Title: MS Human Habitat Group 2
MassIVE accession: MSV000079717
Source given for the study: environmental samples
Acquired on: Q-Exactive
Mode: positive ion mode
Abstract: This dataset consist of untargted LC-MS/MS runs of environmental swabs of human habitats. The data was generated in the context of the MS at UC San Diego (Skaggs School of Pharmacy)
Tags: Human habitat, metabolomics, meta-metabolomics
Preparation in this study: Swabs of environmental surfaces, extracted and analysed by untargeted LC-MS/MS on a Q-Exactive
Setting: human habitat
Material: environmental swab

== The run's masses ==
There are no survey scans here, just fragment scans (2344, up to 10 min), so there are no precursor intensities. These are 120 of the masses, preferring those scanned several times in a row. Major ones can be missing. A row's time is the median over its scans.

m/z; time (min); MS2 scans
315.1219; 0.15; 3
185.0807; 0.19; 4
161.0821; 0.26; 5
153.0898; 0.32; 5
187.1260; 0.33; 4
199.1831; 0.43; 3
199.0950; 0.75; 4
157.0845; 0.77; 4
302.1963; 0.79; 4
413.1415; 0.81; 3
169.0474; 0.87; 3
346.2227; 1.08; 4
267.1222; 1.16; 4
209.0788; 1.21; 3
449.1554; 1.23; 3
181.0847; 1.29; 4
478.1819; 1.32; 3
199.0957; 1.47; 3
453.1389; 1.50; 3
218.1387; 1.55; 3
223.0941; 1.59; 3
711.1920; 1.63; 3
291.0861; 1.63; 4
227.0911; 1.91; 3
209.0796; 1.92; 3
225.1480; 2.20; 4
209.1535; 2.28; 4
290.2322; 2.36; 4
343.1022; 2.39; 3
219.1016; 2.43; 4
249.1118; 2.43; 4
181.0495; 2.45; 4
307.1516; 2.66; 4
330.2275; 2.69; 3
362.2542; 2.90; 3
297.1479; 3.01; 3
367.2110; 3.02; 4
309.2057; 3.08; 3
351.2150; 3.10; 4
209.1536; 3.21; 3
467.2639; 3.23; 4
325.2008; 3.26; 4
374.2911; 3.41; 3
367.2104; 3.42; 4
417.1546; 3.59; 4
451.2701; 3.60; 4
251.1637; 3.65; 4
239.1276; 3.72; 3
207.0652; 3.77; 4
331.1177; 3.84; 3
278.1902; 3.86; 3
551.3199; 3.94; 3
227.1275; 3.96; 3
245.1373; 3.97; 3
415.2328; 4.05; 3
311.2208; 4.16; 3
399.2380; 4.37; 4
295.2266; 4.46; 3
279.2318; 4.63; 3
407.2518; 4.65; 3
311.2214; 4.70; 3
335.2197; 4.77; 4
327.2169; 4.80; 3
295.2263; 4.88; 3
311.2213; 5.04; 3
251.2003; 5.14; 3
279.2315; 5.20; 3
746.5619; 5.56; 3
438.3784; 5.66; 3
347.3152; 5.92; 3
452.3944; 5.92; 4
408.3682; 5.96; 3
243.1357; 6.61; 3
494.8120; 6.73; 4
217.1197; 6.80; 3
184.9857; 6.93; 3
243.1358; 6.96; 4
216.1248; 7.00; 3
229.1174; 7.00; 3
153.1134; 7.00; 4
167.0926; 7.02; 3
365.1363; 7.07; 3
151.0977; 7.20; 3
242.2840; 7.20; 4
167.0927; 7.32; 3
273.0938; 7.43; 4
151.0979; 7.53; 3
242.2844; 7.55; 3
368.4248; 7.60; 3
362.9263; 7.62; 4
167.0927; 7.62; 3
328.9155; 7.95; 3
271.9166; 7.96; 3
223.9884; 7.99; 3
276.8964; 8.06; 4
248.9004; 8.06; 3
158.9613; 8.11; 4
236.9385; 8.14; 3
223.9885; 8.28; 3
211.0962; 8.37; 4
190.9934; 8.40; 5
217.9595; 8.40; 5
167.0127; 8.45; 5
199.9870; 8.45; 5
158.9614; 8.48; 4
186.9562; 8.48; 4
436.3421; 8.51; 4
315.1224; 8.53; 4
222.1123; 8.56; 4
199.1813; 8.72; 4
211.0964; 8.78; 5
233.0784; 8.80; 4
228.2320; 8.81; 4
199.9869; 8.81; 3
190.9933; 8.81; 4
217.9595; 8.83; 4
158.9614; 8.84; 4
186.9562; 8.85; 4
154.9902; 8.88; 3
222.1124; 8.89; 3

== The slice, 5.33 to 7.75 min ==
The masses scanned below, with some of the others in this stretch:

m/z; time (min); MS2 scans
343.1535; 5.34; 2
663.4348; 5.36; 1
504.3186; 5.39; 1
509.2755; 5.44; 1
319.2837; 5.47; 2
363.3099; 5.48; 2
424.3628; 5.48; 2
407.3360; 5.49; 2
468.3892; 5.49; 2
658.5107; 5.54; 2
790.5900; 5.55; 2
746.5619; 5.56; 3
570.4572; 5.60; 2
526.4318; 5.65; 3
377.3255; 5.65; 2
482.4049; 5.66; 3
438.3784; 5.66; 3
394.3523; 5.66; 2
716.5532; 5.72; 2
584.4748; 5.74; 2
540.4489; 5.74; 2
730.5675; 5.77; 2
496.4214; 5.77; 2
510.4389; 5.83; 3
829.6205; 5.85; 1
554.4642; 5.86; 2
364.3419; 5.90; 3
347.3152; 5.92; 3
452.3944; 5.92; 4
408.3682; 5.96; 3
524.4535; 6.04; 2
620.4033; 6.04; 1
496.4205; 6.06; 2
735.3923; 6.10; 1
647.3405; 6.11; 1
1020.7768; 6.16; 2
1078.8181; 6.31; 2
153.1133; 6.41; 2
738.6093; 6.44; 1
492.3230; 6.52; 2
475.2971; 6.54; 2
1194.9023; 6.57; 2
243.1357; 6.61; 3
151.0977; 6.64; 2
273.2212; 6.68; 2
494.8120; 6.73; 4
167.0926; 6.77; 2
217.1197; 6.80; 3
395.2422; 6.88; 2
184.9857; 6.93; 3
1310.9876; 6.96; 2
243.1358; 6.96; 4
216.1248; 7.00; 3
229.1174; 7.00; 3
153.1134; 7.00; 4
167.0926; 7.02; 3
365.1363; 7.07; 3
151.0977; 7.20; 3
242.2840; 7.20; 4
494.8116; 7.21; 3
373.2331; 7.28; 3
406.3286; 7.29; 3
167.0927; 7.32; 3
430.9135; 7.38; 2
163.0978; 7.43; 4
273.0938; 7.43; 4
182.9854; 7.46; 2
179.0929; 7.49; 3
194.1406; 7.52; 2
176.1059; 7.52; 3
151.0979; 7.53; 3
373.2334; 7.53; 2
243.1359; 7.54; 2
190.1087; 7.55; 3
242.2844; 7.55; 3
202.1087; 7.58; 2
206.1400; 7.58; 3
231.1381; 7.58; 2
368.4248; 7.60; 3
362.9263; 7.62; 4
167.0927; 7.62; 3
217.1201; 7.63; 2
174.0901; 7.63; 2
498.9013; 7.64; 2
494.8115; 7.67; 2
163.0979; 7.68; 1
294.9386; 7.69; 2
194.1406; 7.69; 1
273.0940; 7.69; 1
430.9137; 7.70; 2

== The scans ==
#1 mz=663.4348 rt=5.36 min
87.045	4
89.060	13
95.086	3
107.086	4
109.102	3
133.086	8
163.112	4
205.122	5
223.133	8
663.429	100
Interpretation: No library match. No confident formula. Small ions: 109.102 C8H13+, 107.086 C8H11+, 95.086 C7H11+, 89.060 C4H9O2+, 87.045 C4H7O2+.

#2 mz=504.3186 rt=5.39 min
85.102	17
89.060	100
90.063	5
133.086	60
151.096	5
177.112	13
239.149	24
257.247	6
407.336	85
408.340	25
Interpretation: [M+NH4]+ of C22H46O9S; probably C12-alkyl-5-ethoxy-sulfate, CCCCCCCCCCCCOCCOCCOCCOCCOCCOS(=O)(=O)O or a near isomer. Estimated probability 0.74.
Peak assignments: 85.102: C6H13+ | 89.060: C4H9O2+ | 133.086: C6H13O3+ | 151.096: C6H15O4+ | 177.112: C8H17O4+ | 239.149: C10H23O6+ | 257.247: C16H33O2+ | 407.336: C22H47O6+ (H3NO3S lost)

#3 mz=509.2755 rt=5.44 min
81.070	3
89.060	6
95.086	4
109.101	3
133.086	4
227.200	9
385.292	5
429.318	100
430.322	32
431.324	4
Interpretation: Appears at about the same time as scan 2, and together they fit one molecule, C22H46O9S, as [M+NH4]+ there and [M+Na]+ here. [M+Na]+ of C22H46O9S; a weak lead is C12-alkyl-5-ethoxy-sulfate, CCCCCCCCCCCCOCCOCCOCCOCCOCCOS(=O)(=O)O or something close to it. Estimated probability 0.66.
Peak assignments: 89.060: C4H9O2+ | 227.200: C14H27O2+ | 385.292: C20H42NaO5+ | 429.318: C22H46NaO6+ (SO3 lost)

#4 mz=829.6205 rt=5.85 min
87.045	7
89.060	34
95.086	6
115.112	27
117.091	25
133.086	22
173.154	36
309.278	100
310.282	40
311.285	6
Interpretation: Tentative composition C43H89O14+. Another ion of the same compound would help confirm this. Estimated probability 0.68.
Peak assignments: 89.060: C4H9O2+ | 95.086: C7H11+ | 115.112: C7H15O+ | 117.091: C6H13O2+ | 133.086: C6H13O3+ | 173.154: C10H21O2+ | 309.278: C20H37O2+

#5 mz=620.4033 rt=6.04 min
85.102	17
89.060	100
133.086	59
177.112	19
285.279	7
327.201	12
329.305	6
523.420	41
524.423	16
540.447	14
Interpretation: [M+NH4]+ of C28H58O11S; probably CCCCCCCCCCCCCCOCCOCCOCCOCCOCCOCCOCCOS(=O)(=O)O or a near isomer. Estimated probability 0.71. Likely class: Organic sulfuric acids and derivatives.
Peak assignments: 85.102: C6H13+ | 89.060: C4H9O2+ | 133.086: C6H13O3+ | 177.112: C8H17O4+ | 285.279: C18H37O2+ | 327.201: C14H31O8+ | 329.305: C20H41O3+ | 523.420: C28H59O8+ (H3NO3S lost)

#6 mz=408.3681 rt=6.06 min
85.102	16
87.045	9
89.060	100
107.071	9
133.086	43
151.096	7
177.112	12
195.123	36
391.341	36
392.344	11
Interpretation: [M+NH4]+ of C22H46O5; a weak lead is 2-[2-[2-(2-tetradecoxyethoxy)ethoxy]ethoxy]ethanol, CCCCCCCCCCCCCCOCCOCCOCCOCCO or something close to it. Estimated probability 0.69.
Peak assignments: 85.102: C6H13+ | 87.045: C4H7O2+ | 107.071: C4H11O3+ | 151.096: C6H15O4+ | 195.123: C8H19O5+ | 391.341: C22H47O5+ (NH3 lost)

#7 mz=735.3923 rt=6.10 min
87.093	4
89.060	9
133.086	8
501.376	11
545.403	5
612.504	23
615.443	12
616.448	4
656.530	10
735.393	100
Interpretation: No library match. No confident formula. Small ions: 133.086 C6H13O3+, 89.060 C4H9O2+.

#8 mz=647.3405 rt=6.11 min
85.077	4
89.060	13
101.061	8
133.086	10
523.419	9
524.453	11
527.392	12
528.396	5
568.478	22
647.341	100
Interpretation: Comes out with scan 5, and the two masses fit one molecule, C28H58O11S, as [M+NH4]+ there and [M+2Na-H]+ here. Going by this scan only: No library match. No confident formula. Small ions: 133.086 C6H13O3+, 89.060 C4H9O2+, 85.077 C4H9N2+.

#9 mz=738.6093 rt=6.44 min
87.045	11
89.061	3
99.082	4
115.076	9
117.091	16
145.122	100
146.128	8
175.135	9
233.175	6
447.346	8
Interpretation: Tentative composition C40H84NO10+. Another ion of the same compound would help confirm this. Estimated probability 0.68.
Peak assignments: 87.045: C4H7O2+ | 115.076: C6H11O2+ | 117.091: C6H13O2+ | 145.122: C8H17O2+ | 233.175: C12H25O4+

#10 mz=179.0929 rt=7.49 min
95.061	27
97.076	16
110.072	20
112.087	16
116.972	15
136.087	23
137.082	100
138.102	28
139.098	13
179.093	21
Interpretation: Likely formula C8H10N4O ([M+H]+, ion C8H11N4O+). Estimated probability 0.83.
Peak assignments: 95.061: C5H7N2+ (C3H4N2O lost) | 97.076: C5H9N2+ (C3H2N2O lost) | 110.072: C5H8N3+ (C3H3NO lost) | 112.087: C5H10N3+ (C3HNO lost) | 136.087: C7H10N3+ (HNCO lost) | 137.082: C6H9N4+ (C2H2O lost) | 179.093: C8H11N4O+ (precursor)

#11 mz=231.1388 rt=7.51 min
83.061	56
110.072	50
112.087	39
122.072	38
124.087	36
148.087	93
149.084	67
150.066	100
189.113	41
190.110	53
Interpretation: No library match. No confident formula. Small ions: 124.087 C6H10N3+, 112.087 C5H10N3+, 110.072 C5H8N3+, 83.061 C4H7N2+.

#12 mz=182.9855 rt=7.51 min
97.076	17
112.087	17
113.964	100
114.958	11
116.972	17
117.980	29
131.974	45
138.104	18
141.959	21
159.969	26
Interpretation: Reads as inorganic or metal-containing ion. Estimated probability 0.80.

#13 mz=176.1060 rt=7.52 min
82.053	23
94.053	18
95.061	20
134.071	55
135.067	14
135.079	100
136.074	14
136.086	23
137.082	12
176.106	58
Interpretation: Tentative composition C11H14NO+. This scan alone may not settle the call.

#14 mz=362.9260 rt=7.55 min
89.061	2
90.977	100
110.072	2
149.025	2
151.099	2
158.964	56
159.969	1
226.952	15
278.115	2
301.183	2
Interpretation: Reads as salt cluster ion. Estimated probability 0.94.

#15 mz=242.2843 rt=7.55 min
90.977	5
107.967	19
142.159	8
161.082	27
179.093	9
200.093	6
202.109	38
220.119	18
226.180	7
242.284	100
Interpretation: Tentative composition C16H36N+. Some main peaks are unassigned, so the spectrum may be mixed.

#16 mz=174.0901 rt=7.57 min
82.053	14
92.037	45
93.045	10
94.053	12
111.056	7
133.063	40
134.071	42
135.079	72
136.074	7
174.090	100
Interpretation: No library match. No confident formula. Small ions: 134.071 C7H8N3+.

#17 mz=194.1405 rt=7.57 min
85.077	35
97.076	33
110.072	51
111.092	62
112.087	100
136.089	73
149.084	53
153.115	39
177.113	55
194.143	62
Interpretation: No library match. No confident formula. Neutral losses: NH3 to 177.113, C2H7N to 149.084. Small ions: 112.087 C5H10N3+, 111.092 C6H11N2+, 110.072 C5H8N3+, 97.076 C5H9N2+, 85.077 C4H9N2+.

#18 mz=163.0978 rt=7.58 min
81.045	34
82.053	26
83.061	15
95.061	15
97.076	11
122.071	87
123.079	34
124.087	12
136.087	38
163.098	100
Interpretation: Ion formula C8H11N4+; adduct and structure open. Estimated probability 1.00.
Peak assignments: 81.045: C4H5N2+ (C4H6N2 lost) | 83.061: C4H7N2+ (C4H4N2 lost) | 95.061: C5H7N2+ (C3H4N2 lost) | 97.076: C5H9N2+ (C3H2N2 lost) | 122.071: C6H8N3+ (C2H3N lost) | 124.087: C6H10N3+ (C2HN lost) | 136.087: C7H10N3+ (HCN lost) | 163.098: C8H11N4+ (precursor)

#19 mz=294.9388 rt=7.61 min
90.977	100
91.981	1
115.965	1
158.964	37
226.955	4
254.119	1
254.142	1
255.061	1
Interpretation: Reads as salt cluster ion. Estimated probability 0.80.

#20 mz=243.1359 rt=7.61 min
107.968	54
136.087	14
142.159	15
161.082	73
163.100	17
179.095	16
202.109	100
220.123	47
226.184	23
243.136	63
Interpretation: Ion formula C12H15N6+; adduct and structure open. Another ion of the same compound would help confirm this.

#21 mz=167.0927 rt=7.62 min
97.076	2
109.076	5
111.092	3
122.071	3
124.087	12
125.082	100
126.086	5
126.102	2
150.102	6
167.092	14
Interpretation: Likely formula C7H10N4O ([M+H]+, ion C7H11N4O+). Estimated probability 0.95.
Peak assignments: 109.076: C6H9N2+ (CH2N2O lost) | 124.087: C6H10N3+ (HNCO lost) | 125.082: C5H9N4+ (C2H2O lost) | 167.092: C7H11N4O+ (precursor)
Candidates for C7H10N4O [M+H]+, with the chance of each: CC(=O)Nc1nc(C)nc(C)n1 (in silico) (0.06) | CC(=O)Nc1nnc(C)c(C)n1 (in silico) (0.05) | N-[6-(methylamino)pyrimidin-4-yl]acetamide, CNc1cc(NC(C)=O)ncn1 (0.04) | other (0.85)

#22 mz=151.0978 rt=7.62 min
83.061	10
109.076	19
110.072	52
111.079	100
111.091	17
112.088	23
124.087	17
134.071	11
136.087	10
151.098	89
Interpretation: Ion formula C7H11N4+; adduct and structure open. Estimated probability 0.99.
Peak assignments: 83.061: C4H7N2+ (C3H4N2 lost) | 109.076: C6H9N2+ (CH2N2 lost) | 110.072: C5H8N3+ (C2H3N lost) | 111.091: C6H11N2+ (CN2 lost) | 112.088: C5H10N3+ (C2HN lost) | 124.087: C6H10N3+ (HCN lost) | 134.071: C7H8N3+ (NH3 lost) | 151.098: C7H11N4+ (precursor)

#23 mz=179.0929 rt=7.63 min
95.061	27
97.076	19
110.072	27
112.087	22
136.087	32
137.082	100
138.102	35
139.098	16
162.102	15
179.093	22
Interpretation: Likely formula C8H10N4O ([M+H]+, ion C8H11N4O+). Estimated probability 0.82.
Peak assignments: 95.061: C5H7N2+ (C3H4N2O lost) | 97.076: C5H9N2+ (C3H2N2O lost) | 110.072: C5H8N3+ (C3H3NO lost) | 112.087: C5H10N3+ (C3HNO lost) | 136.087: C7H10N3+ (HNCO lost) | 137.082: C6H9N4+ (C2H2O lost) | 179.093: C8H11N4O+ (precursor)

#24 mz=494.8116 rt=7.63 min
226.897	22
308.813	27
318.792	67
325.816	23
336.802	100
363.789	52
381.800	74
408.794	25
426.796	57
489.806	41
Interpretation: Reads as inorganic or metal-containing ion. Estimated probability 0.80.

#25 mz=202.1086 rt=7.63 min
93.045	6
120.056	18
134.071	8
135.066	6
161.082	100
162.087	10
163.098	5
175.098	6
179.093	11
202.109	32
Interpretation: Ion formula C10H12N5+; adduct and structure open. Estimated probability 0.99.
Peak assignments: 93.045: C5H5N2+ | 120.056: C6H6N3+ (C4H6N2 lost) | 134.071: C7H8N3+ (C3H4N2 lost) | 135.066: C6H7N4+ (C4H5N lost) | 161.082: C8H9N4+ (C2H3N lost) | 163.098: C8H11N4+ (C2HN lost) | 175.098: C9H11N4+ (HCN lost) | 202.109: C10H12N5+ (precursor)

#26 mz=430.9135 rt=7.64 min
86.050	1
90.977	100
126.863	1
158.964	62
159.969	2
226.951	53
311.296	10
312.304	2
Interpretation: Reads as salt cluster ion. Estimated probability 0.84.

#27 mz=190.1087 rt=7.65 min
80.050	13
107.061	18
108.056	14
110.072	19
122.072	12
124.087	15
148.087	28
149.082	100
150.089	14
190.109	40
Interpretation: Ion formula C9H12N5+; adduct and structure open. Estimated probability 0.97.
Peak assignments: 80.050: C5H6N+ | 107.061: C6H7N2+ (C3H5N3 lost) | 108.056: C5H6N3+ (C4H6N2 lost) | 110.072: C5H8N3+ (C4H4N2 lost) | 122.072: C6H8N3+ (C3H4N2 lost) | 124.087: C6H10N3+ (C3H2N2 lost) | 148.087: C8H10N3+ (CH2N2 lost) | 149.082: C7H9N4+ (C2H3N lost) | 190.109: C9H12N5+ (precursor)

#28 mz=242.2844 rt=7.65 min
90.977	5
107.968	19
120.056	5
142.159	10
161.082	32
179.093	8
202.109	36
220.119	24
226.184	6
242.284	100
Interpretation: Tentative composition C16H36N+. Some main peaks are unassigned, so the spectrum may be mixed.

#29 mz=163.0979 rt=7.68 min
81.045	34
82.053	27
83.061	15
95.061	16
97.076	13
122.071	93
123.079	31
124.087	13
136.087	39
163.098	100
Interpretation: Ion formula C8H11N4+; adduct and structure open. Estimated probability 1.00.
Peak assignments: 81.045: C4H5N2+ (C4H6N2 lost) | 83.061: C4H7N2+ (C4H4N2 lost) | 95.061: C5H7N2+ (C3H4N2 lost) | 97.076: C5H9N2+ (C3H2N2 lost) | 122.071: C6H8N3+ (C2H3N lost) | 124.087: C6H10N3+ (C2HN lost) | 136.087: C7H10N3+ (HCN lost) | 163.098: C8H11N4+ (precursor)

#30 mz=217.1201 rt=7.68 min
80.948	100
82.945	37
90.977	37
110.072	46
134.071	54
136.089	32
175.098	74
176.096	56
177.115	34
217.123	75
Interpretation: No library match. No confident formula. Small ions: 134.071 C7H8N3+, 110.072 C5H8N3+.

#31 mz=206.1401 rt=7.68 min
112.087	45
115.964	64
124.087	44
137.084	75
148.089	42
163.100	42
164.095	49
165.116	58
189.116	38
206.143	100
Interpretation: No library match. No confident formula. Small ions: 124.087 C6H10N3+, 112.087 C5H10N3+.

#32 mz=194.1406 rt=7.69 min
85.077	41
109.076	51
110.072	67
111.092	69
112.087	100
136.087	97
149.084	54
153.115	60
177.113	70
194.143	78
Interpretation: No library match. No confident formula. Neutral losses: NH3 to 177.113, C2H7N to 149.084. Small ions: 136.087 C7H10N3+, 112.087 C5H10N3+, 111.092 C6H11N2+, 110.072 C5H8N3+, 109.076 C6H9N2+, 85.077 C4H9N2+.

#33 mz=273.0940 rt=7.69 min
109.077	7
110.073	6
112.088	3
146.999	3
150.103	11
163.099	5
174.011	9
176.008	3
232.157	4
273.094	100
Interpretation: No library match. No confident formula. Small ions: 150.103 C8H12N3+.

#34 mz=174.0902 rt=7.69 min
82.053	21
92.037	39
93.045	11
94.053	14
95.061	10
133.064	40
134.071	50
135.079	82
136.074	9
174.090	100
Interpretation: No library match. No confident formula. Small ions: 134.071 C7H8N3+.

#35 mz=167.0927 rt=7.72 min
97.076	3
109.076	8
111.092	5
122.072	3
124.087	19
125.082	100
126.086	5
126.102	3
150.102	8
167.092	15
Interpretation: Likely formula C7H10N4O ([M+H]+, ion C7H11N4O+). Estimated probability 0.94. Likely class: Organonitrogen compounds.
Peak assignments: 109.076: C6H9N2+ (CH2N2O lost) | 111.092: C6H11N2+ (CN2O lost) | 124.087: C6H10N3+ (HNCO lost) | 125.082: C5H9N4+ (C2H2O lost) | 167.092: C7H11N4O+ (precursor)
Candidates for C7H10N4O [M+H]+, with the chance of each: CC(=O)Nc1nc(C)nc(C)n1 (in silico) (0.06) | CC(=O)Nc1nnc(C)c(C)n1 (in silico) (0.05) | N-[6-(methylamino)pyrimidin-4-yl]acetamide, CNc1cc(NC(C)=O)ncn1 (0.04) | other (0.85)

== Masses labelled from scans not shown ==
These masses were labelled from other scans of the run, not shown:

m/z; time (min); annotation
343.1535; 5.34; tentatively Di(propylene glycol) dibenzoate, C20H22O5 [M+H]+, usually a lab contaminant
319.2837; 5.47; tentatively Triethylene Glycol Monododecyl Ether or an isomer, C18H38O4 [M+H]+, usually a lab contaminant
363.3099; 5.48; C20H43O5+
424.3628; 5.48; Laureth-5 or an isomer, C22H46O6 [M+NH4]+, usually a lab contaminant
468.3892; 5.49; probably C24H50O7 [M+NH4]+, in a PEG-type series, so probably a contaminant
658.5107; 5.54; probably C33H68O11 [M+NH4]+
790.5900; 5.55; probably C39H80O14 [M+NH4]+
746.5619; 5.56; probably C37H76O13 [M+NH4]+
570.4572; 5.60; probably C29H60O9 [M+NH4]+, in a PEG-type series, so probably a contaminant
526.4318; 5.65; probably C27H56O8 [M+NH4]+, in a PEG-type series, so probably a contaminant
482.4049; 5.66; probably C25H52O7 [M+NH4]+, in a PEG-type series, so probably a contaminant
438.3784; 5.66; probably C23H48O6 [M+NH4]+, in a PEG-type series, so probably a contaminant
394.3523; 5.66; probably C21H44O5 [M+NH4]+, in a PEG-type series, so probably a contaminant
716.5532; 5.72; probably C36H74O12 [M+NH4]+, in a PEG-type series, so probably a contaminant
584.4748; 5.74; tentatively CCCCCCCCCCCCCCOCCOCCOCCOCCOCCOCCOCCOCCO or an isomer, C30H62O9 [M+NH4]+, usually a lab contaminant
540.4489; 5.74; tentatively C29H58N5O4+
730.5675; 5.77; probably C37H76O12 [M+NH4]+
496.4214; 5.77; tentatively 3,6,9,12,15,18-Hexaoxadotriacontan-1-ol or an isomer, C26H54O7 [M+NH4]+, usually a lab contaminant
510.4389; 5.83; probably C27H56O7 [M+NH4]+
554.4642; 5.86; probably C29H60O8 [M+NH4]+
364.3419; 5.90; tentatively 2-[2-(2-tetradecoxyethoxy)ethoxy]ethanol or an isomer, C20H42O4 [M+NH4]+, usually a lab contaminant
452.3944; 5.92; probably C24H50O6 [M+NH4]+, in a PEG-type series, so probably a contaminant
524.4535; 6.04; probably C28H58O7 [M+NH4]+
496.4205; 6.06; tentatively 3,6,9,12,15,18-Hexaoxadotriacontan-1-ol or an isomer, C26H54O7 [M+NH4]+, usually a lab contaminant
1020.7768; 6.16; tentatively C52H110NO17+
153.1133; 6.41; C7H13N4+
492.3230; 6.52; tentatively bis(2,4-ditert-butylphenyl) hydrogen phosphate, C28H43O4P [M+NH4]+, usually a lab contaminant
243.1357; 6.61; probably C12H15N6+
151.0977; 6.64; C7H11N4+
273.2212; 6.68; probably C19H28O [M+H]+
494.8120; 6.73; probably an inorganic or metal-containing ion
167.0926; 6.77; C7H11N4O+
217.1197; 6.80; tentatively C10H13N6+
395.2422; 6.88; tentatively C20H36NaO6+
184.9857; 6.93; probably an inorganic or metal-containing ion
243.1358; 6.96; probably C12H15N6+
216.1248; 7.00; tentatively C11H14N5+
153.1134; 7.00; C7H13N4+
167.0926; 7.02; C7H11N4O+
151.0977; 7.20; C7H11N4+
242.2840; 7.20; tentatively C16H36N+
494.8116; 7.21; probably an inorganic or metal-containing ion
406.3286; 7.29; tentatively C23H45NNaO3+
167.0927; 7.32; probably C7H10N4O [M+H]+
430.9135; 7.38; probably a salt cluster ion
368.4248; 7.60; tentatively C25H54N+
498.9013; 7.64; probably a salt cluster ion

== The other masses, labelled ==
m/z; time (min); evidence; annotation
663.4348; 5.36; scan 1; unassigned
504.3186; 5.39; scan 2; likely C12-alkyl-5-ethoxy-sulfate or an isomer, C22H46O9S [M+NH4]+, usually a lab contaminant
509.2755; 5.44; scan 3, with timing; probably [M+Na]+ of the molecule that gives 504.3186 (likely C12-alkyl-5-ethoxy-sulfate or an isomer), usually a lab contaminant
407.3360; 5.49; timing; probably [M+H]+ of the molecule that gives 424.3628 (Laureth-5 or an isomer), usually a lab contaminant
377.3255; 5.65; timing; probably [M+H]+ of the molecule that gives 394.3523 (C21H44O5), in a PEG-type series, so probably a contaminant
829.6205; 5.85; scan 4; tentatively C43H89O14+
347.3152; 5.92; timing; probably [M+H]+ of the molecule that gives 364.3419 (tentatively 2-[2-(2-tetradecoxyethoxy)ethoxy]ethanol or an isomer), usually a lab contaminant
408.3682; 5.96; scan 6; tentatively 2-[2-[2-(2-tetradecoxyethoxy)ethoxy]ethoxy]ethanol or an isomer, C22H46O5 [M+NH4]+, usually a lab contaminant
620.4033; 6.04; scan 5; likely CCCCCCCCCCCCCCOCCOCCOCCOCCOCCOCCOCCOS(=O)(=O)O or an isomer, C28H58O11S [M+NH4]+, usually a lab contaminant
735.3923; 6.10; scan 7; unassigned
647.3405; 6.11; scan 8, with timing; probably [M+2Na-H]+ of the molecule that gives 620.4033 (C28H58O11S), usually a lab contaminant
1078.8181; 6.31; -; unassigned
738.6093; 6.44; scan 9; tentatively C40H84NO10+
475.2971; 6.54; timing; probably [M+H]+ of the molecule that gives 492.3230 (C28H43O4P), usually a lab contaminant
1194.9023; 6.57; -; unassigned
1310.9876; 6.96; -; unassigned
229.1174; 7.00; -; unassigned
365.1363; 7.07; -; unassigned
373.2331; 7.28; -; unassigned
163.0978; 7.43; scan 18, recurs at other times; C8H11N4+ (perhaps background, or a peak's tail)
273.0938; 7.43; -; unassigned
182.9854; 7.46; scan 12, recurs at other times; probably an inorganic or metal-containing ion (perhaps background, or a peak's tail)
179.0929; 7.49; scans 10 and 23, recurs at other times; probably C8H10N4O [M+H]+ (perhaps background, or a peak's tail)
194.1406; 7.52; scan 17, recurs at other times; unassigned (perhaps background, or a peak's tail)
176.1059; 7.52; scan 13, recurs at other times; tentatively C11H14NO+ (perhaps background, or a peak's tail)
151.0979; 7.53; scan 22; C7H11N4+
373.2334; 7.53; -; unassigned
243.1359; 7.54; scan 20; probably C12H15N6+
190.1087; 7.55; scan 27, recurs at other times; C9H12N5+ (perhaps background, or a peak's tail)
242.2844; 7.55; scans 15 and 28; tentatively C16H36N+ (the spectrum may be mixed)
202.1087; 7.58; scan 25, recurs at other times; C10H12N5+ (perhaps background, or a peak's tail)
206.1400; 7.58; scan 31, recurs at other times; unassigned (perhaps background, or a peak's tail)
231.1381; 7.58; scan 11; unassigned
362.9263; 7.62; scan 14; probably a salt cluster ion
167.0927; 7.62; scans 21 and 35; probably C7H10N4O [M+H]+
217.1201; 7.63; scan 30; unassigned
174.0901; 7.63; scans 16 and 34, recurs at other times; unassigned (perhaps background, or a peak's tail)
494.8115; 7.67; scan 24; probably an inorganic or metal-containing ion
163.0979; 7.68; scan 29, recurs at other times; C8H11N4+ (perhaps background, or a peak's tail)
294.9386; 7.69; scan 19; probably a salt cluster ion
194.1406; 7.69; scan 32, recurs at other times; unassigned (perhaps background, or a peak's tail)
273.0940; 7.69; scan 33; unassigned
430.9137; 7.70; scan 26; probably a salt cluster ion

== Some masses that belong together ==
- At 5.39 min, 2 masses probably come from one molecule, likely C12-alkyl-5-ethoxy-sulfate or an isomer (C22H46O9S), usually a lab contaminant: 504.3186 [M+NH4]+ and 509.2755 [M+Na]+.
- At 5.48 min, 2 masses probably come from one molecule, Laureth-5 or an isomer (C22H46O6), usually a lab contaminant: 424.3628 [M+NH4]+ and 407.3360 [M+H]+.
- At 5.66 min, 2 masses probably come from one molecule, C21H44O5, in a PEG-type series, so probably a contaminant: 394.3523 [M+NH4]+ and 377.3255 [M+H]+.
- At 5.90 min, 2 masses probably come from one molecule, tentatively 2-[2-(2-tetradecoxyethoxy)ethoxy]ethanol or an isomer (C20H42O4), usually a lab contaminant: 364.3419 [M+NH4]+ and 347.3152 [M+H]+.
- At 6.04 min, 2 masses probably come from one molecule, likely CCCCCCCCCCCCCCOCCOCCOCCOCCOCCOCCOCCOS(=O)(=O)O or an isomer (C28H58O11S), usually a lab contaminant: 620.4033 [M+NH4]+ and 647.3405 [M+2Na-H]+.
- At 6.52 min, 2 masses probably come from one molecule, tentatively bis(2,4-ditert-butylphenyl) hydrogen phosphate (C28H43O4P), usually a lab contaminant: 492.3230 [M+NH4]+ and 475.2971 [M+H]+.